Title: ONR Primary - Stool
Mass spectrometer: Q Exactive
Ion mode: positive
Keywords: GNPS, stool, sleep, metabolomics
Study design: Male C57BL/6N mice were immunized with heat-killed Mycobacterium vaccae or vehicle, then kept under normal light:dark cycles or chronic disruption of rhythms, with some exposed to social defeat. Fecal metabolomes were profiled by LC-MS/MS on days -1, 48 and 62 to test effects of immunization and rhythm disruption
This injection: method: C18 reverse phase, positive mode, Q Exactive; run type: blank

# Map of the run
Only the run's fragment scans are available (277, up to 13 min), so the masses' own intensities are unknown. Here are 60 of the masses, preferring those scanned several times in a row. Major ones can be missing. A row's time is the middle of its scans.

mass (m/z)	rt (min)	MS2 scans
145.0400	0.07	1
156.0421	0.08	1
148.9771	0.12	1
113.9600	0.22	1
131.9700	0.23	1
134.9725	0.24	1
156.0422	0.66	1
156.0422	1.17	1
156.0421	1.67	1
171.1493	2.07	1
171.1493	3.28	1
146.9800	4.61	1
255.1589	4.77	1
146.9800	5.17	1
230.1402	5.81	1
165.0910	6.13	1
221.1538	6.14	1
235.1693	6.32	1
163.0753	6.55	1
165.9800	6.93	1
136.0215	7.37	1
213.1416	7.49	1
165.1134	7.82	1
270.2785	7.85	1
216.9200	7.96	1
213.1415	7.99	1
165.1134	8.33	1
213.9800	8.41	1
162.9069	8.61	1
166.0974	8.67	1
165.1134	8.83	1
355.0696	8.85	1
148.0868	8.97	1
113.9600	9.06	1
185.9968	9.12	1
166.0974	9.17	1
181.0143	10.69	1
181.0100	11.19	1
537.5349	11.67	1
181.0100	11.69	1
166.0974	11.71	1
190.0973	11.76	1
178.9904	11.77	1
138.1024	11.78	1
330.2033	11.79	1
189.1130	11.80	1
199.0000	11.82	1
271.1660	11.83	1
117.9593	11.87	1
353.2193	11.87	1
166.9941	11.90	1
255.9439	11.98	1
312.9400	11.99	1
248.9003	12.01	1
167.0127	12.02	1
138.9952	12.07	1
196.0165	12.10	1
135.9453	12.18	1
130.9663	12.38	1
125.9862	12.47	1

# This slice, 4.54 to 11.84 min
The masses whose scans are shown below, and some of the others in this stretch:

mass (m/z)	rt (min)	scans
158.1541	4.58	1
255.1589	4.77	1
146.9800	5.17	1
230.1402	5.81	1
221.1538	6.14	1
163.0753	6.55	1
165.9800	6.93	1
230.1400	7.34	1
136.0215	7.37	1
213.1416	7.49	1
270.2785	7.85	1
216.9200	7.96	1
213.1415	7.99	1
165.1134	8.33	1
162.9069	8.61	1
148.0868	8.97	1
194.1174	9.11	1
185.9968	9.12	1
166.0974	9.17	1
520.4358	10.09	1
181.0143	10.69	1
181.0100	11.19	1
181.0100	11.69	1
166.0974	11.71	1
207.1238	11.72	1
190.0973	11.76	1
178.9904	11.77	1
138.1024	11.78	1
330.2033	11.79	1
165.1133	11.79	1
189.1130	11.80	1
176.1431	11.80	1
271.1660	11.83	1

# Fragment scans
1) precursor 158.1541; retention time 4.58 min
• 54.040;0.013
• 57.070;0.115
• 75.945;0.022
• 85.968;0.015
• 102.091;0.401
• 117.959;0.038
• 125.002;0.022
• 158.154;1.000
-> Likely formula C9H19NO ([M+H]+, ion C9H20NO+).
Peak formulas, by exact mass:
158.154 = precursor
102.091 = C5H12NO+ (loss of C4H8)
57.070 = C4H9+ (loss of C5H11NO)

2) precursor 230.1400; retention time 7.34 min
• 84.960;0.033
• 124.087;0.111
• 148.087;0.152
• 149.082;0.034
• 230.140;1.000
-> Ion formula C12H16N5+; adduct and structure open.
Peak formulas, by exact mass:
230.140 = precursor
149.082 = C7H9N4+ (loss of C5H7N)
148.087 = C8H10N3+ (loss of C4H6N2)
124.087 = C6H10N3+ (loss of C6H6N2)

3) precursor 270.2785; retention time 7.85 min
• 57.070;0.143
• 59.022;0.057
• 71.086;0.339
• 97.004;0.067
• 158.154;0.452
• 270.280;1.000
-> Likely formula C17H35NO ([M+H]+, ion C17H36NO+).
Peak formulas, by exact mass:
270.280 = precursor
158.154 = C9H20NO+ (loss of C8H16)
71.086 = C5H11+ (loss of C12H25NO)
57.070 = C4H9+
Possible structures for C17H35NO [M+H]+ (probability):
N,N-bis(2-ethylhexyl)formamide, CCCCC(CC)CN(C=O)CC(CC)CCCC, p=0.28
N,N-dioctylformamide, CCCCCCCCN(C=O)CCCCCCCC, p=0.06
N-octylnonanamide, CCCCCCCCNC(=O)CCCCCCCC, p=0.04
none of these, p=0.62

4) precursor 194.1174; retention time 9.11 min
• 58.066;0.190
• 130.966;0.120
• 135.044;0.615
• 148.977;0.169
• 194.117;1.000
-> Likely formula C11H15NO2 ([M+H]+, ion C11H16NO2+).
Peak formulas, by exact mass:
194.117 = precursor
135.044 = C8H7O2+ (loss of C3H9N)
58.066 = C3H8N+ (loss of C8H8O2)
Possible structures for C11H15NO2 [M+H]+ (probability):
1,3-Benzodioxolylbutanamine, CCC(N)Cc1ccc2c(c1)OCO2, p=0.11
CNC(C)Cc1cccc(C(=O)O)c1 (in silico), p=0.07
none of these, p=0.82

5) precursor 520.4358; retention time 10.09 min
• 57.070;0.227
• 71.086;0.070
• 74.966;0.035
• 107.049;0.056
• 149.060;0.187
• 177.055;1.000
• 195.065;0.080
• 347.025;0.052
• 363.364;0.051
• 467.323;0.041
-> Likely formula C32H54O4 ([M+NH4]+, ion C32H58NO4+).
Peak formulas, by exact mass:
363.364 = C25H47O+ (loss of C7H11NO3)
195.065 = C10H11O4+
177.055 = C10H9O3+
149.060 = C9H9O2+
107.049 = C7H7O+
71.086 = C5H11+
57.070 = C4H9+

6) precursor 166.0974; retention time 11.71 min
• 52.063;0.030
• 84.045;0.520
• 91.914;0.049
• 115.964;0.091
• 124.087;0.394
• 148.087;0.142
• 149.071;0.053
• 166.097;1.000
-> Ion formula C8H12N3O+; adduct and structure open.
Peak formulas, by exact mass:
166.097 = precursor
149.071 = C8H9N2O+ (loss of NH3)
148.087 = C8H10N3+ (loss of H2O)
124.087 = C6H10N3+ (loss of C2H2O)
84.045 = C4H6NO+ (loss of C4H6N2)

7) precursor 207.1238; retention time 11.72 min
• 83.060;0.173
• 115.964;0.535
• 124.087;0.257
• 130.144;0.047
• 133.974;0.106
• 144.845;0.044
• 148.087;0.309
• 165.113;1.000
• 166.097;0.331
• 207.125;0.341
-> Ion formula C10H15N4O+; adduct and structure open.
Peak formulas, by exact mass:
207.125 = precursor
166.097 = C8H12N3O+ (loss of C2H3N)
165.113 = C8H13N4+ (loss of C2H2O)
148.087 = C8H10N3+ (loss of C2H5NO)
124.087 = C6H10N3+ (loss of C4H5NO)
83.060 = C4H7N2+ (loss of C6H8N2O)

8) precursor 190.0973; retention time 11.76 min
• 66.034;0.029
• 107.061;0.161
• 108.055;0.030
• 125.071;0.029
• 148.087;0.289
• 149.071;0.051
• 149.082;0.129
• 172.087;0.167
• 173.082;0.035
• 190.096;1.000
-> Likely formula C10H11N3O ([M+H]+, ion C10H12N3O+).
Peak formulas, by exact mass:
190.096 = precursor
172.087 = C10H10N3+ (loss of H2O)
149.071 = C8H9N2O+ (loss of C2H3N)
148.087 = C8H10N3+ (loss of C2H2O)
125.071 = C6H9N2O+ (loss of C4H3N)
108.055 = C5H6N3+ (loss of C5H6O)
107.061 = C6H7N2+ (loss of C4H5NO)
66.034 = C4H4N+ (loss of C6H8N2O)
Possible structures for C10H11N3O [M+H]+ (probability):
Cc1cc(C)n2c(=O)cc(C)nc2n1 (in silico), p=0.10
none of these, p=0.90

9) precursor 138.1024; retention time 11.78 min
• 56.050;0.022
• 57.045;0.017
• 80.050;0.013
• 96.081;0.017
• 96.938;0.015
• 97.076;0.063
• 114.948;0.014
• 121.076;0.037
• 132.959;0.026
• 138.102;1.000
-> Ion formula C7H12N3+; adduct and structure open.
Peak formulas, by exact mass:
138.102 = precursor
121.076 = C7H9N2+ (loss of NH3)
97.076 = C5H9N2+ (loss of C2H3N)
96.081 = C6H10N+ (loss of CH2N2)
80.050 = C5H6N+ (loss of C2H6N2)
57.045 = C2H5N2+ (loss of C5H7N)
56.050 = C3H6N+ (loss of C4H6N2)

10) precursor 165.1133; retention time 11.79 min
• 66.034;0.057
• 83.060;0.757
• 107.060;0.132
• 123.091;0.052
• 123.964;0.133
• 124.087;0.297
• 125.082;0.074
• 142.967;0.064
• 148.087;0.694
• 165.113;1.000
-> Ion formula C8H13N4+; adduct and structure open.
Peak formulas, by exact mass:
165.113 = precursor
148.087 = C8H10N3+ (loss of NH3)
125.082 = C5H9N4+ (loss of C3H4)
124.087 = C6H10N3+ (loss of C2H3N)
123.091 = C7H11N2+ (loss of CH2N2)
107.060 = C6H7N2+ (loss of C2H6N2)
83.060 = C4H7N2+ (loss of C4H6N2)
66.034 = C4H4N+ (loss of C4H9N3)

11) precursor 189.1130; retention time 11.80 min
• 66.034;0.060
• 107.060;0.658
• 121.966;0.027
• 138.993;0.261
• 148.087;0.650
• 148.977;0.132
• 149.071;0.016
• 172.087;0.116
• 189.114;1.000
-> Ion formula C10H13N4+; adduct and structure open.
Peak formulas, by exact mass:
189.114 = precursor
172.087 = C10H10N3+ (loss of NH3)
148.087 = C8H10N3+ (loss of C2H3N)
107.060 = C6H7N2+ (loss of C4H6N2)
66.034 = C4H4N+ (loss of C6H9N3)

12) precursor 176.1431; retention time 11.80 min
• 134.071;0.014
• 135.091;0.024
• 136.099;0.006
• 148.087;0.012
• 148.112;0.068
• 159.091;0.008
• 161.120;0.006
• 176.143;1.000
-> Ion formula C12H18N+; adduct and structure open.
Peak formulas, by exact mass:
176.143 = precursor
148.112 = C10H14N+ (loss of C2H4)

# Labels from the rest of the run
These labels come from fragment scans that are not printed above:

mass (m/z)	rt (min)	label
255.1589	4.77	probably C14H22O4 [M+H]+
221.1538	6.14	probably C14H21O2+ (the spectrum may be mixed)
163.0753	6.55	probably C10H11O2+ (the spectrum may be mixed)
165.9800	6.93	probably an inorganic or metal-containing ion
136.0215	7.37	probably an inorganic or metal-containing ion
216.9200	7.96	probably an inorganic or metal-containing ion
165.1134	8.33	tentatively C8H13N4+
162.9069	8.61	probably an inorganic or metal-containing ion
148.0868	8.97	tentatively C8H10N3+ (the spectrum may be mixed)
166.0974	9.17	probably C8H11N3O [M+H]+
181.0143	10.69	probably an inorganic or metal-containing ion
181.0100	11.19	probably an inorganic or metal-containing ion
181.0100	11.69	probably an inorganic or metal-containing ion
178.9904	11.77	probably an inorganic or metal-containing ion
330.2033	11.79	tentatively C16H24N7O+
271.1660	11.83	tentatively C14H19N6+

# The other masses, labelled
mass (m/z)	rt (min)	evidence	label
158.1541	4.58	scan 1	probably C9H19NO [M+H]+
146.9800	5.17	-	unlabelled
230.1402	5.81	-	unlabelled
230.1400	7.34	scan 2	C12H16N5+
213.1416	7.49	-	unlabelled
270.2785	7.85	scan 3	probably C17H35NO [M+H]+
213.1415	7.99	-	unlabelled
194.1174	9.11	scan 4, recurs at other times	probably C11H15NO2 [M+H]+ (perhaps background, or a peak's tail)
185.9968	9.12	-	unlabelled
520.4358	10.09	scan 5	probably C32H54O4 [M+NH4]+
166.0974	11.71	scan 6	C8H12N3O+
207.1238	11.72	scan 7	C10H15N4O+
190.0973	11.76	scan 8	probably C10H11N3O [M+H]+
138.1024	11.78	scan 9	C7H12N3+
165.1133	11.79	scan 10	C8H13N4+
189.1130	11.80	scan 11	C10H13N4+
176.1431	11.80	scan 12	C12H18N+